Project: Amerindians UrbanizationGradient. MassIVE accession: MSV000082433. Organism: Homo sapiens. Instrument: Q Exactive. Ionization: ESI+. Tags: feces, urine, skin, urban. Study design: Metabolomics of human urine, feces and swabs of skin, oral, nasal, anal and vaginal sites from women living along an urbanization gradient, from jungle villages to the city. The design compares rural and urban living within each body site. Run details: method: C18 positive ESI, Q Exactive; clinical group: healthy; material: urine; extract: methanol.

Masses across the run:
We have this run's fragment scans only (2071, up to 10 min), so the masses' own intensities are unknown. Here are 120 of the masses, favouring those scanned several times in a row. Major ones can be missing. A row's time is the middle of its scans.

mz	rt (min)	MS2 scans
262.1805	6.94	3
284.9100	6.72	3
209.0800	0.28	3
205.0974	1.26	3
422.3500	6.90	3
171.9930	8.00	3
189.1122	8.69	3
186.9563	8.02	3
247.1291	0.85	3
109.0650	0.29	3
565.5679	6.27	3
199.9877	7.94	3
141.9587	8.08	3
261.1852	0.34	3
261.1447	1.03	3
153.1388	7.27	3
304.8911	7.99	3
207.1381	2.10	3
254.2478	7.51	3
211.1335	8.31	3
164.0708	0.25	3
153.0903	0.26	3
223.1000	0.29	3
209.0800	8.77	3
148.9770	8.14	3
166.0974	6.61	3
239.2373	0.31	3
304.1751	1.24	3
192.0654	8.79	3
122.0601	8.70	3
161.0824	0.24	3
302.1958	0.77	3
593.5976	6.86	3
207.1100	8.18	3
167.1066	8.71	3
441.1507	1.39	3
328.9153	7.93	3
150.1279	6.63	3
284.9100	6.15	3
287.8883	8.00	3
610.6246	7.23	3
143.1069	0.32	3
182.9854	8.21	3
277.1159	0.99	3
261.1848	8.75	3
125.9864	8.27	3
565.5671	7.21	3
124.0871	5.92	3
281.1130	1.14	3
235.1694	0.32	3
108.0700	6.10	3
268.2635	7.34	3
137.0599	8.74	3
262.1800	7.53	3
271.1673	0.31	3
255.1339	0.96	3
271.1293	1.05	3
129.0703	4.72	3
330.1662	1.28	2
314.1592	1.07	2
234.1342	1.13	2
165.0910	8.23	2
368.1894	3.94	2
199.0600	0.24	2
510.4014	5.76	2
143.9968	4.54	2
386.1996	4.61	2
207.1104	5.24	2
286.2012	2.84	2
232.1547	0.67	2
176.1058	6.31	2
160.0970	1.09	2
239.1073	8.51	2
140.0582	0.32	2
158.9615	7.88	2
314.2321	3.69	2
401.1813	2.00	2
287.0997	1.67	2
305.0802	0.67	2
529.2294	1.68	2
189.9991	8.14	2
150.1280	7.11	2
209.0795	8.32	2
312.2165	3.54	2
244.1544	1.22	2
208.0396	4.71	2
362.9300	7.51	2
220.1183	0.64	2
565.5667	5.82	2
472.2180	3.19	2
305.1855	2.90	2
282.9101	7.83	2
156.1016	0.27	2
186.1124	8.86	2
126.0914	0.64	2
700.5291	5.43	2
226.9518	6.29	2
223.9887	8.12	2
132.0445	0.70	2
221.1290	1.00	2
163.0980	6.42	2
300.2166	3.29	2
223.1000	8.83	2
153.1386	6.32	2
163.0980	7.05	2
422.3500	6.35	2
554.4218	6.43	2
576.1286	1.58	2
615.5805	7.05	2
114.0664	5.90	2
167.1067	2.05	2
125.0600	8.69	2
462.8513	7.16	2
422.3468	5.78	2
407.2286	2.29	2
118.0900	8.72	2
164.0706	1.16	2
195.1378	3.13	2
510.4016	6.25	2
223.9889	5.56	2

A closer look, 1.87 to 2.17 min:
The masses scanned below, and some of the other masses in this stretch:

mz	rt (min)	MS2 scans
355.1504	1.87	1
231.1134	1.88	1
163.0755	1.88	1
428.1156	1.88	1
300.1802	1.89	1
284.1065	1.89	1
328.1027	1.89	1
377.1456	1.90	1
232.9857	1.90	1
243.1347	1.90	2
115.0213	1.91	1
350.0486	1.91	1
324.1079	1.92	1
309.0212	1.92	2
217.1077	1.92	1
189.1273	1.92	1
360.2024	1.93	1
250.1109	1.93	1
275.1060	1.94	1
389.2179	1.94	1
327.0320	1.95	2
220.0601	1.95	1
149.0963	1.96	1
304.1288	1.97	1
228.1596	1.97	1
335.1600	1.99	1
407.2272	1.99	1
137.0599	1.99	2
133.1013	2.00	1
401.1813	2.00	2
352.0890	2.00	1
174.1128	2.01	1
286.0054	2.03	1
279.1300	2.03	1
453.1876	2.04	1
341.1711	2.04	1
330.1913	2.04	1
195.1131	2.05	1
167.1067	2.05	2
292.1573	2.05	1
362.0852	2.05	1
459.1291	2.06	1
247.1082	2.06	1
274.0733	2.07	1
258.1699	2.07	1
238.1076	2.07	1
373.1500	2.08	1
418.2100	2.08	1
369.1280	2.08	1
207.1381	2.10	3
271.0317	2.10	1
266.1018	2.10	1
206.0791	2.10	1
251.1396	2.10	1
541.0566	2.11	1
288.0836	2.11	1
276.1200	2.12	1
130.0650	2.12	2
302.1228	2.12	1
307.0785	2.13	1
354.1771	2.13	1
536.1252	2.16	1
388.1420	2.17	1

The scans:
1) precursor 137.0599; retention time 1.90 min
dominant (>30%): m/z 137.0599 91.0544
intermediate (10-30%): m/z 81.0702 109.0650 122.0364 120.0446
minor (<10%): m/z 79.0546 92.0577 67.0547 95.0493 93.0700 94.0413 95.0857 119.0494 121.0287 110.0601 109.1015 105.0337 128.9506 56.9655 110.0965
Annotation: C8H9O2+; most likely C8H8O2 as [M+H]+. No structure assigned.
Peaks: 67.0547 C5H7+ loss of C3H2O2 | 79.0546 C6H7+ loss of C2H2O2 | 81.0702 C6H9+ loss of C2O2 | 91.0544 C7H7+ loss of CH2O2 | 93.0700 C7H9+ loss of CO2 | 95.0493 C6H7O+ loss of C2H2O | 109.0650 C7H9O+ loss of CO | 119.0494 C8H7O+ loss of H2O | 121.0287 C7H5O2+ loss of CH4 | 122.0364 C7H6O2+• | 137.0599 C8H9O2+ (precursor)
Chance of each structure for C8H8O2 [M+H]+: 5% 4-ethylcyclohexa-3,5-diene-1,2-dione, CCC1=CC(=O)C(=O)C=C1 | 5% 3-ethylcyclohexa-3,5-diene-1,2-dione, CCC1=CC=CC(=O)C1=O | 4% 2,6-Dimethylbenzoquinone, CC1=CC(=O)C=C(C)C1=O | 86% not listed

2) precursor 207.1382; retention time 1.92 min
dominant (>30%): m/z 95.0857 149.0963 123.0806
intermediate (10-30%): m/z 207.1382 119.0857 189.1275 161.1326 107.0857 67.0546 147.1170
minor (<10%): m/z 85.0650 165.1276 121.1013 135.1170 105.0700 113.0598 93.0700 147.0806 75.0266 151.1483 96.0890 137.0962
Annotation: Composition C13H19O2+; not identified further.
Peaks: 67.0546 C5H7+ | 85.0650 C5H9O+ | 93.0700 C7H9+ | 95.0857 C7H11+ | 105.0700 C8H9+ | 107.0857 C8H11+ | 113.0598 C6H9O2+ loss of C7H10 | 119.0857 C9H11+ loss of C4H8O2 | 121.1013 C9H13+ loss of C4H6O2 | 123.0806 C8H11O+ loss of C5H8O | 135.1170 C10H15+ loss of C3H4O2 | 147.0806 C10H11O+ loss of C3H8O | 147.1170 C11H15+ loss of C2H4O2 | 149.0963 C10H13O+ loss of C3H6O | 161.1326 C12H17+ loss of CH2O2 | 165.1276 C11H17O+ loss of C2H2O | 189.1275 C13H17O+ loss of H2O | 207.1382 C13H19O2+ (precursor)

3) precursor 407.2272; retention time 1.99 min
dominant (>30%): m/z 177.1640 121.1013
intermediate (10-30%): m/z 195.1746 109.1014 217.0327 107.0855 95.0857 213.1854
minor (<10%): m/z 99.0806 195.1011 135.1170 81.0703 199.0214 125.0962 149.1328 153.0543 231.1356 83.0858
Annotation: C19H35O9+; most likely C19H34O9 as [M+H]+. No structure assigned.
Peaks: 81.0703 C6H9+ | 83.0858 C6H11+ | 95.0857 C7H11+ | 99.0806 C6H11O+ | 107.0855 C8H11+ | 109.1014 C8H13+ | 121.1013 C9H13+ | 125.0962 C8H13O+ | 135.1170 C10H15+ | 149.1328 C11H17+ | 153.0543 C8H9O3+ | 177.1640 C13H21+ | 195.1011 C11H15O3+ | 195.1746 C13H23O+ | 213.1854 C13H25O2+

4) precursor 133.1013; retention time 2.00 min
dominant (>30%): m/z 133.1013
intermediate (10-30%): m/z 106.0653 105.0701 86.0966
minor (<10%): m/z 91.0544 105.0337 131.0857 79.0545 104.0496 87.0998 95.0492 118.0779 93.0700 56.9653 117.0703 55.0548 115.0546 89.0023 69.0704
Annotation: Mass differences fit C2H4 to 105.0701, C3H6 to 91.0544. Small ions: 131.0857 C10H11+, 105.0701 C8H9+, 91.0544 C7H7+, 79.0545 C6H7+.

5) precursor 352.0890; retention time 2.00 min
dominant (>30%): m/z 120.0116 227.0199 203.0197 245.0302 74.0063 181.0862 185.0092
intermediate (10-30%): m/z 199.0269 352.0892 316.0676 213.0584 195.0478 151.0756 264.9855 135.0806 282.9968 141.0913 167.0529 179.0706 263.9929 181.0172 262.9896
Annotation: Mass differences fit 2 H2O to 316.0676. Formula candidates: C13H22NO6S2+ 0.69. Under C13H22NO6S2+: peaks explained: 316.0676 C13H18NO4S2+, 245.0302 C10H13O3S2+, 227.0199 C10H11O2S2+, 213.0584 C10H13O3S+, 203.0197 C8H11O2S2+, 199.0269 C5H11O6S+, 195.0478 C10H11O2S+, 181.0862 C10H13O3+, 181.0172 C5H9O5S+, 179.0706 C10H11O3+, 167.0529 C9H11OS+, 151.0756 C9H11O2+, 141.0913 C8H13O2+, 135.0806 C9H11O+, 120.0116 C3H6NO2S+, 74.0063 C2H4NS+.

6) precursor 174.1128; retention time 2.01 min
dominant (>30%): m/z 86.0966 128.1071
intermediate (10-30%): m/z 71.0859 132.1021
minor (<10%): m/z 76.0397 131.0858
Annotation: [M+H]+ of C8H15NO3; a weak lead is N-acetyl-l-leucine, CC(=O)NC(CC(C)C)C(=O)O or something close to it. Likely class: Carboxylic acids and derivatives.
Peaks: 71.0859 C5H11+ | 76.0397 C2H6NO2+ loss of C6H10O | 86.0966 C5H12N+ loss of C3H4O3 | 128.1071 C7H14NO+ loss of CH2O2 | 132.1021 C6H14NO2+ loss of C2H2O

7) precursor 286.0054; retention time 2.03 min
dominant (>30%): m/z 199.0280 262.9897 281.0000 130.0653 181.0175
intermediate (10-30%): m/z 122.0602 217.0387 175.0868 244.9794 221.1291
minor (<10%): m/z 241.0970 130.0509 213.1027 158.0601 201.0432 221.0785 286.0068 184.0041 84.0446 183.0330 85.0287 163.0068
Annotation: Small ions: 84.0446 C4H6NO+.

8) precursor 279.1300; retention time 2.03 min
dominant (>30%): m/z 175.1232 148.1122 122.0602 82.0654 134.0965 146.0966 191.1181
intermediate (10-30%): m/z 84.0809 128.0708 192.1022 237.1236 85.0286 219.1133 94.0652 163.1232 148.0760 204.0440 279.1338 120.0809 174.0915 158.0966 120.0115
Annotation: Small ions: 163.1232 C10H15N2+, 148.1122 C10H14N+, 134.0965 C9H12N+, 128.0708 C6H10NO2+, 122.0602 C7H8NO+, 120.0809 C8H10N+, 94.0652 C6H8N+, 85.0286 C4H5O2+, 84.0809 C5H10N+, 82.0654 C5H8N+.

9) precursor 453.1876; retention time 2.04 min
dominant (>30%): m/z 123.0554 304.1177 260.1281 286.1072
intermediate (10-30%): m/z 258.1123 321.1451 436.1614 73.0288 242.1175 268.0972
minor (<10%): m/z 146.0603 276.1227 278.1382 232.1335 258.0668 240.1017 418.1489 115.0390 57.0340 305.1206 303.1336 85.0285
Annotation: Tentative composition C21H29N2O9+. This ion alone may not settle the call.
Peaks: 57.0340 C3H5O+ | 73.0288 C3H5O2+ | 85.0285 C4H5O2+ | 115.0390 C5H7O3+ | 123.0554 C6H7N2O+ | 146.0603 C9H8NO+ | 232.1335 C14H18NO2+ | 240.1017 C15H14NO2+ | 242.1175 C15H16NO2+ | 258.1123 C15H16NO3+ | 260.1281 C15H18NO3+ | 276.1227 C15H18NO4+ | 278.1382 C15H20NO4+ | 286.1072 C16H16NO4+ | 303.1336 C16H19N2O4+ | 304.1177 C16H18NO5+ | 321.1451 C16H21N2O5+ | 418.1489 C21H24NO8+ loss of H2O + NH3 | 436.1614 C21H26NO9+ loss of NH3

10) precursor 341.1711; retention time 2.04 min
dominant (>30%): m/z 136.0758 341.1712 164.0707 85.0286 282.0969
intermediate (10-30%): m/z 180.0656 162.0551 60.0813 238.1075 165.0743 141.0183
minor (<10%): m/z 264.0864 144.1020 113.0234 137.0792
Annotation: Tentative composition C16H25N2O6+.
Peaks: 60.0813 C3H10N+ | 85.0286 C4H5O2+ | 136.0758 C8H10NO+ | 141.0183 C6H5O4+ | 144.1020 C7H14NO2+ | 162.0551 C9H8NO2+ | 164.0707 C9H10NO2+ | 180.0656 C9H10NO3+ | 238.1075 C12H16NO4+ | 264.0864 C13H14NO5+ | 282.0969 C13H16NO6+ loss of C3H9N | 341.1712 C16H25N2O6+ (precursor)

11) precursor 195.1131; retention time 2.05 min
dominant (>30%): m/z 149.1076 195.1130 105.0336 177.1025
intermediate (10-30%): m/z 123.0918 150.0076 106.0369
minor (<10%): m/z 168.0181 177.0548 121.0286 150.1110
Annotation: C10H15N2O2+; most likely C10H14N2O2 as [M+H]+. No structure assigned.
Peaks: 105.0336 C7H5O+ loss of C3H10N2O | 123.0918 C7H11N2+ loss of C3H4O2 | 149.1076 C9H13N2+ loss of CH2O2 | 177.1025 C10H13N2O+ loss of H2O | 195.1130 C10H15N2O2+ (precursor)

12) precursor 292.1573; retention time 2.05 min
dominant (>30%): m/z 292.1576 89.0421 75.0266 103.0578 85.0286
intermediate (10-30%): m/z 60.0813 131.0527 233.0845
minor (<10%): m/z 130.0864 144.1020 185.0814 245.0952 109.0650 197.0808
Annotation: Tentative composition C13H26NO4S+. A better scan would help confirm this.
Peaks: 60.0813 C3H10N+ | 75.0266 C3H7S+ | 85.0286 C4H5O2+ | 89.0421 C4H9S+ | 103.0578 C5H11S+ | 130.0864 C6H12NO2+ | 131.0527 C6H11OS+ | 144.1020 C7H14NO2+ | 185.0814 C9H13O4+ | 233.0845 C10H17O4S+ loss of C3H9N | 292.1576 C13H26NO4S+ (precursor)

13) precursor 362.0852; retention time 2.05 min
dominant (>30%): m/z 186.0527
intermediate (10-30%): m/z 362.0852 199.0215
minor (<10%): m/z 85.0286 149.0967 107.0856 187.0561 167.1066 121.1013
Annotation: C15H17NNaO8+; most likely C15H17NO8 as [M+Na]+. No structure assigned.
Peaks: 85.0286 C4H5O2+ | 107.0856 C8H11+ | 149.0967 C10H13O+ | 186.0527 C9H9NNaO2+ | 199.0215 C6H8NaO6+ | 362.0852 C15H17NNaO8+ (precursor)

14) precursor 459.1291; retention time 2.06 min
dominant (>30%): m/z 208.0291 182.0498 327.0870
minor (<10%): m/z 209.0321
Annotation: [M+H]+ of C16H22N6O8S, probably CSc1nc(NC(=O)NC(C(=O)O)C(C)O)c2ncn(C3OC(CO)C(O)C3O)c2n1. Likely class: Purine nucleosides.
Peaks: 182.0498 C6H8N5S+ | 208.0291 C7H6N5OS+ | 327.0870 C11H15N6O4S+
Chance of each structure for C16H22N6O8S [M+H]+: 74% CSc1nc(NC(=O)NC(C(=O)O)C(C)O)c2ncn(C3OC(CO)C(O)C3O)c2n1 | 26% not listed

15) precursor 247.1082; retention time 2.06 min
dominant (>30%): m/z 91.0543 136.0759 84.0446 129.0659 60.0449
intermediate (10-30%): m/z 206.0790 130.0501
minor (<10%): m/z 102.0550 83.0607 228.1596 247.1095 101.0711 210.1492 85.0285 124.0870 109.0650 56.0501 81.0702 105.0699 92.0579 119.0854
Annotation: Level 3: C13H14N2O3 | [M+H]+ | Antineoplaston A10 or isomer | O=C1CCC(NC(=O)Cc2ccccc2)C(=O)N1.
Peaks: 56.0501 C3H6N+ | 83.0607 C4H7N2+ | 84.0446 C4H6NO+ | 91.0543 C7H7+ | 101.0711 C4H9N2O+ | 129.0659 C5H9N2O2+ | 136.0759 C8H10NO+ | 247.1095 C13H15N2O3+ (precursor)

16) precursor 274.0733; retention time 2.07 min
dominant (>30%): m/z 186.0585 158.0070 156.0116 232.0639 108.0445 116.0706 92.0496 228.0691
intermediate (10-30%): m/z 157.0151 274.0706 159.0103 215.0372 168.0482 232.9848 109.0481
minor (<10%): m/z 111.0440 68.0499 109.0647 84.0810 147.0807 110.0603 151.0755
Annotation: Mass differences fit C2H2O to 232.0639, CH2O2 to 228.0691. Small ions: 116.0706 C5H10NO2+, 110.0603 C6H8NO+, 108.0445 C6H6NO+, 92.0496 C6H6N+, 84.0810 C5H10N+, 68.0499 C4H6N+.

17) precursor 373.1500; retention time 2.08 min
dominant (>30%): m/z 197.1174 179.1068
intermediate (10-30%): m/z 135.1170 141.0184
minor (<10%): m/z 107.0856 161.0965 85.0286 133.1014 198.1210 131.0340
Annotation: C17H25O9+; most likely C17H24O9 as [M+H]+. No structure assigned.
Peaks: 85.0286 C4H5O2+ | 107.0856 C8H11+ | 133.1014 C10H13+ | 135.1170 C10H15+ | 141.0184 C6H5O4+ | 161.0965 C11H13O+ | 179.1068 C11H15O2+ | 197.1174 C11H17O3+
Chance of each structure for C17H24O9 [M+H]+: 18% CC1(C)CC(OC2OC(C(=O)O)C(O)C(O)C2O)CC2(C)OC(=O)C=C12 (in silico) | 82% not listed

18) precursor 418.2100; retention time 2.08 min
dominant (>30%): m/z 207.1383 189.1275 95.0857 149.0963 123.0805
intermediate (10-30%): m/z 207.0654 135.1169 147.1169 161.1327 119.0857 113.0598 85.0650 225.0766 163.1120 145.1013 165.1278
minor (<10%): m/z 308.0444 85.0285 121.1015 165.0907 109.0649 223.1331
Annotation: Small ions: 165.1278 C11H17O+, 163.1120 C11H15O+, 161.1327 C12H17+, 149.0963 C10H13O+, 147.1169 C11H15+, 145.1013 C11H13+, 135.1169 C10H15+, 121.1015 C9H13+, 119.0857 C9H11+, 113.0598 C6H9O2+, 109.0649 C7H9O+, 95.0857 C7H11+, 85.0650 C5H9O+, 85.0285 C4H5O2+.

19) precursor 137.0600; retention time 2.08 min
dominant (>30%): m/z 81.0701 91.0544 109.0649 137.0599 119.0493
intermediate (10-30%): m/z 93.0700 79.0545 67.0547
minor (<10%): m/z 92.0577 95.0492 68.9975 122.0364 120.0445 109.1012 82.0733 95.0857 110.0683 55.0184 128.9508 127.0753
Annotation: C8H9O2+; most likely C8H8O2 as [M+H]+. No structure assigned.
Peaks: 67.0547 C5H7+ loss of C3H2O2 | 68.9975 C3HO2+ loss of C5H8 | 79.0545 C6H7+ loss of C2H2O2 | 81.0701 C6H9+ loss of C2O2 | 91.0544 C7H7+ loss of CH2O2 | 93.0700 C7H9+ loss of CO2 | 95.0492 C6H7O+ loss of C2H2O | 109.0649 C7H9O+ loss of CO | 119.0493 C8H7O+ loss of H2O | 137.0599 C8H9O2+ (precursor)
Chance of each structure for C8H8O2 [M+H]+: 5% 4-ethylcyclohexa-3,5-diene-1,2-dione, CCC1=CC(=O)C(=O)C=C1 | 5% 3-ethylcyclohexa-3,5-diene-1,2-dione, CCC1=CC=CC(=O)C1=O | 4% 2,6-Dimethylbenzoquinone, CC1=CC(=O)C=C(C)C1=O | 86% not listed

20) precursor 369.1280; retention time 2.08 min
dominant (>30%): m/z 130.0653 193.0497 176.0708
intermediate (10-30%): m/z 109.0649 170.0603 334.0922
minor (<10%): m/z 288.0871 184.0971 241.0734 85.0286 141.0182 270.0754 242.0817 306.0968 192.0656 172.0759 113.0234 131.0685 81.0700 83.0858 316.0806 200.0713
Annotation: C16H21N2O8+; most likely C16H17NO8 as [M+NH4]+. No structure assigned.
Peaks: 85.0286 C4H5O2+ | 109.0649 C7H9O+ | 130.0653 C9H8N+ | 141.0182 C6H5O4+ | 170.0603 C11H8NO+ | 176.0708 C10H10NO2+ | 184.0971 C9H14NO3+ | 192.0656 C10H10NO3+ | 193.0497 C10H9O4+ | 242.0817 C14H12NO3+ | 270.0754 C15H12NO4+ | 288.0871 C15H14NO5+ | 306.0968 C15H16NO6+ loss of CH5NO2 | 334.0922 C16H16NO7+ loss of H2O + NH3
Chance of each structure for C16H17NO8 [M+NH4]+: 11% O=C(O)Cc1cn(C2OC(C(=O)O)C(O)C(O)C2O)c2ccccc12 (in silico) | 89% not listed

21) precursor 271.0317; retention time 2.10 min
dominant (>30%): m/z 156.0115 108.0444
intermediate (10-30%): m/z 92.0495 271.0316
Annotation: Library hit: sulfamethizole; C9H10N4O2S2; [M+H]+; Cc1nnc(NS(=O)(=O)c2ccc(N)cc2)s1. (Benzene and substituted derivatives).
Peaks: 92.0495 C6H6N+ | 108.0444 C6H6NO+ | 156.0115 C6H6NO2S+ | 271.0316 C9H11N4O2S2+ (precursor)

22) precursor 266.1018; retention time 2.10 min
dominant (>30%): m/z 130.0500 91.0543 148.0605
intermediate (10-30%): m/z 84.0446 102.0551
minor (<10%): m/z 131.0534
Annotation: [M+H]+, C13H15NO5, O=C(O)CCC(NC(=O)Cc1ccccc1)C(=O)O, N-Phenylacetylglutamic acid [level 2]. Class: Carboxylic acids and derivatives.
Peaks: 84.0446 C4H6NO+ | 91.0543 C7H7+ benzyl/tropylium | 102.0551 C4H8NO2+ | 130.0500 C5H8NO3+ | 148.0605 C5H10NO4+

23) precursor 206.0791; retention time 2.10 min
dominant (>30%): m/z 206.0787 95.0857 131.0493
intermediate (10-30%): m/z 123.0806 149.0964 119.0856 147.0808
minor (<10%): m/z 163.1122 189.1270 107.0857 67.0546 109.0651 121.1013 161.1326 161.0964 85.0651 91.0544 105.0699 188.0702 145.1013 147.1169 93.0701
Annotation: Composition C9H13NNaO3+; not identified further. Likely class: Carboxylic acids and derivatives. This ion alone may not settle the call.
Peaks: 67.0546 C5H7+ | 85.0651 C5H9O+ | 91.0544 C7H7+ | 93.0701 C7H9+ | 95.0857 C7H11+ | 105.0699 C8H9+ | 107.0857 C8H11+ loss of CH2NNaO3 | 109.0651 C7H9O+ loss of C2H4NNaO2 | 119.0856 C9H11+ loss of H2NNaO3 | 123.0806 C8H11O+ loss of CH2NNaO2 | 131.0493 C9H7O+ | 206.0787 C9H13NNaO3+ (precursor)

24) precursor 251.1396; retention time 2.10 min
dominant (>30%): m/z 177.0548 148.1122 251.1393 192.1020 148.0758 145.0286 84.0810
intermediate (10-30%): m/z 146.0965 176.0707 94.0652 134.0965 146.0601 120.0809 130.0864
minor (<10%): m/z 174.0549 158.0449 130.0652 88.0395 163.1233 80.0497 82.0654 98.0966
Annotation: Tentative composition C13H19N2O3+.
Peaks: 80.0497 C5H6N+ | 82.0654 C5H8N+ | 84.0810 C5H10N+ | 88.0395 C3H6NO2+ | 94.0652 C6H8N+ | 98.0966 C6H12N+ | 120.0809 C8H10N+ | 130.0652 C9H8N+ | 130.0864 C6H12NO2+ | 134.0965 C9H12N+ | 146.0601 C9H8NO+ | 146.0965 C10H12N+ | 148.0758 C9H10NO+ | 148.1122 C10H14N+ | 163.1233 C10H15N2+ loss of C3H4O3 | 174.0549 C10H8NO2+ | 176.0707 C10H10NO2+ loss of C3H9NO | 177.0548 C10H9O3+ loss of C3H10N2 | 192.1020 C11H14NO2+ loss of C2H5NO | 251.1393 C13H19N2O3+ (precursor)

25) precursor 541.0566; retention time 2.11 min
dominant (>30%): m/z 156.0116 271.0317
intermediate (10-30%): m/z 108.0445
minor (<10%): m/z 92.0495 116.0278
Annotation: Elutes with scan 21, and together they fit one molecule, C9H10N4O2S2, as [M+H]+ there and [2M+H]+ here. Going by this scan only: Possibly a dimer of the ion at 271.0317. Small ions: 108.0445 C6H6NO+, 92.0495 C6H6N+.

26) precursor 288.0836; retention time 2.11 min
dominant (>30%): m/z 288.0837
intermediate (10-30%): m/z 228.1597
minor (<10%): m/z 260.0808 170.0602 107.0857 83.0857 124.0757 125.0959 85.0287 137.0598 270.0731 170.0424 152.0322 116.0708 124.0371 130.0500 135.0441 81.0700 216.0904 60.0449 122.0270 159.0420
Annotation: Comes out with scan 22, and the two masses fit one molecule, C13H15NO5, as [M+H]+ there and [M+Na]+ here. Without that clue: Mass differences fit H2O to 270.0731. Small ions: 130.0500 C5H8NO3+, 116.0708 C5H10NO2+, 107.0857 C8H11+, 85.0287 C4H5O2+, 83.0857 C6H11+, 81.0700 C6H9+, 60.0449 C2H6NO+.

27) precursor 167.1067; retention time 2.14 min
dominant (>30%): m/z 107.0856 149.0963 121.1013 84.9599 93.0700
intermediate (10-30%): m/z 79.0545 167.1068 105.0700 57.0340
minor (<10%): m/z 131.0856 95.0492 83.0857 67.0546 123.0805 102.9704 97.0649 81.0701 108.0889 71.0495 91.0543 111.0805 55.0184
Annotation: Composition C10H15O2+; not identified further. May be an in-source fragment.
Peaks: 57.0340 C3H5O+ | 67.0546 C5H7+ | 79.0545 C6H7+ loss of C4H8O2 | 81.0701 C6H9+ loss of C4H6O2 | 83.0857 C6H11+ loss of C4H4O2 | 93.0700 C7H9+ loss of C3H6O2 | 95.0492 C6H7O+ loss of C4H8O | 97.0649 C6H9O+ loss of C4H6O | 105.0700 C8H9+ loss of C2H6O2 | 107.0856 C8H11+ loss of C2H4O2 | 121.1013 C9H13+ loss of CH2O2 | 123.0805 C8H11O+ loss of C2H4O | 131.0856 C10H11+ loss of 2 H2O | 149.0963 C10H13O+ loss of H2O | 167.1068 C10H15O2+ (precursor)

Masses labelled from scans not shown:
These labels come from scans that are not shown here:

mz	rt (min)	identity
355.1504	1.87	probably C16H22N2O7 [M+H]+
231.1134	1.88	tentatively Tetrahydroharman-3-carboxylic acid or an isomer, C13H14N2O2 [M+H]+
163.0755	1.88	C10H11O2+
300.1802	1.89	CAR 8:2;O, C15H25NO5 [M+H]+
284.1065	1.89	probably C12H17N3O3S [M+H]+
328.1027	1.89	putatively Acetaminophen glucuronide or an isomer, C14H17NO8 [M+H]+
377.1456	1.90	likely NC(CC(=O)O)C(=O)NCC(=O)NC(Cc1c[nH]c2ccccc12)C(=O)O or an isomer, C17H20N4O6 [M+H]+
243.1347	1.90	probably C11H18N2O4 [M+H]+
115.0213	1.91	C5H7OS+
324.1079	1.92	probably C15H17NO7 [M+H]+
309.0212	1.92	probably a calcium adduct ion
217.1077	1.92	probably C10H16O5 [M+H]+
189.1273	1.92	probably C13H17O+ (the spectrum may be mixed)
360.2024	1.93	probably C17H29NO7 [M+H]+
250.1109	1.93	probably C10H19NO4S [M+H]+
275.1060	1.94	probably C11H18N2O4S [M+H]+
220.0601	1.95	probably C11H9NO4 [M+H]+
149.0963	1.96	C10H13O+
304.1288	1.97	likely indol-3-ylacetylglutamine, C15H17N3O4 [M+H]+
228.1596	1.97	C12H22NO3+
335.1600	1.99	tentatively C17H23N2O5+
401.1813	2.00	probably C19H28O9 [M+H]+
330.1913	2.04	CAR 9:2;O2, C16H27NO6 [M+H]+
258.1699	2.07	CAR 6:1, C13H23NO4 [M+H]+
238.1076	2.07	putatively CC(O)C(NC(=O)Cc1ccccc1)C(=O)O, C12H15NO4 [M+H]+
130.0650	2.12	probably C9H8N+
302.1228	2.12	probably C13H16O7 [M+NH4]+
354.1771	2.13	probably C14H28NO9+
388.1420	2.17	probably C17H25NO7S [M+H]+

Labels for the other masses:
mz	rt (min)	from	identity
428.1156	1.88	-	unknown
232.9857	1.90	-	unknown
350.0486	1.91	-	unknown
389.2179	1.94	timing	probably [M+H-H2O]+ of the molecule that gives 407.2272 (C19H34O9)
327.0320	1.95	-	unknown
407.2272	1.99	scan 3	probably C19H34O9 [M+H]+
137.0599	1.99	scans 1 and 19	probably C8H8O2 [M+H]+
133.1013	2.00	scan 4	unknown
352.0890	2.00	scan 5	unknown
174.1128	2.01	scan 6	tentatively N-acetyl-l-leucine or an isomer, C8H15NO3 [M+H]+
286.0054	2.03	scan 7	unknown
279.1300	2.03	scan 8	unknown
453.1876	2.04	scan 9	tentatively C21H29N2O9+
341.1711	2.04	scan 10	tentatively C16H25N2O6+
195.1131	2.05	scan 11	probably C10H14N2O2 [M+H]+
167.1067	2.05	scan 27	C10H15O2+
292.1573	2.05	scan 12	tentatively C13H26NO4S+
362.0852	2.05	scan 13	probably C15H17NO8 [M+Na]+
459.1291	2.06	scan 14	likely CSc1nc(NC(=O)NC(C(=O)O)C(C)O)c2ncn(C3OC(CO)C(O)C3O)c2n1, C16H22N6O8S [M+H]+
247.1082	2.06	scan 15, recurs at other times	tentatively Antineoplaston A10 or an isomer, C13H14N2O3 [M+H]+ (perhaps background, or a peak's tail)
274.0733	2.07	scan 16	unknown
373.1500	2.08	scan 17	probably C17H24O9 [M+H]+
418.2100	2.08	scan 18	unknown
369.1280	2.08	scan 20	probably C16H17NO8 [M+NH4]+
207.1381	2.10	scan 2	C13H19O2+
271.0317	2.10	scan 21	putatively sulfamethizole, C9H10N4O2S2 [M+H]+, often an added standard
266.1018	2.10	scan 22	putatively N-Phenylacetylglutamic acid, C13H15NO5 [M+H]+
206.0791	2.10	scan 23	probably C9H13NNaO3+
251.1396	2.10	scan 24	tentatively C13H19N2O3+
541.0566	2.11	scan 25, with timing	probably [2M+H]+ of the molecule that gives 271.0317 (putatively sulfamethizole), often an added standard
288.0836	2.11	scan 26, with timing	probably [M+Na]+ of the molecule that gives 266.1018 (putatively N-Phenylacetylglutamic acid)
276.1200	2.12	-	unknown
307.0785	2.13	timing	probably [M+Na]+ of the molecule that gives 302.1228 (C13H16O7)
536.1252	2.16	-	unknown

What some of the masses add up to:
- At 1.99 min, 2 masses probably come from one molecule, C19H34O9: 407.2272 [M+H]+ and 389.2179 [M+H-H2O]+.
- At 2.10 min, 2 masses probably come from one molecule, putatively sulfamethizole (C9H10N4O2S2), often an added standard: 271.0317 [M+H]+ and 541.0566 [2M+H]+.
- At 2.10 min, 2 masses probably come from one molecule, putatively N-Phenylacetylglutamic acid (C13H15NO5): 266.1018 [M+H]+ and 288.0836 [M+Na]+.
- At 2.12 min, 2 masses probably come from one molecule, C13H16O7: 302.1228 [M+NH4]+ and 307.0785 [M+Na]+.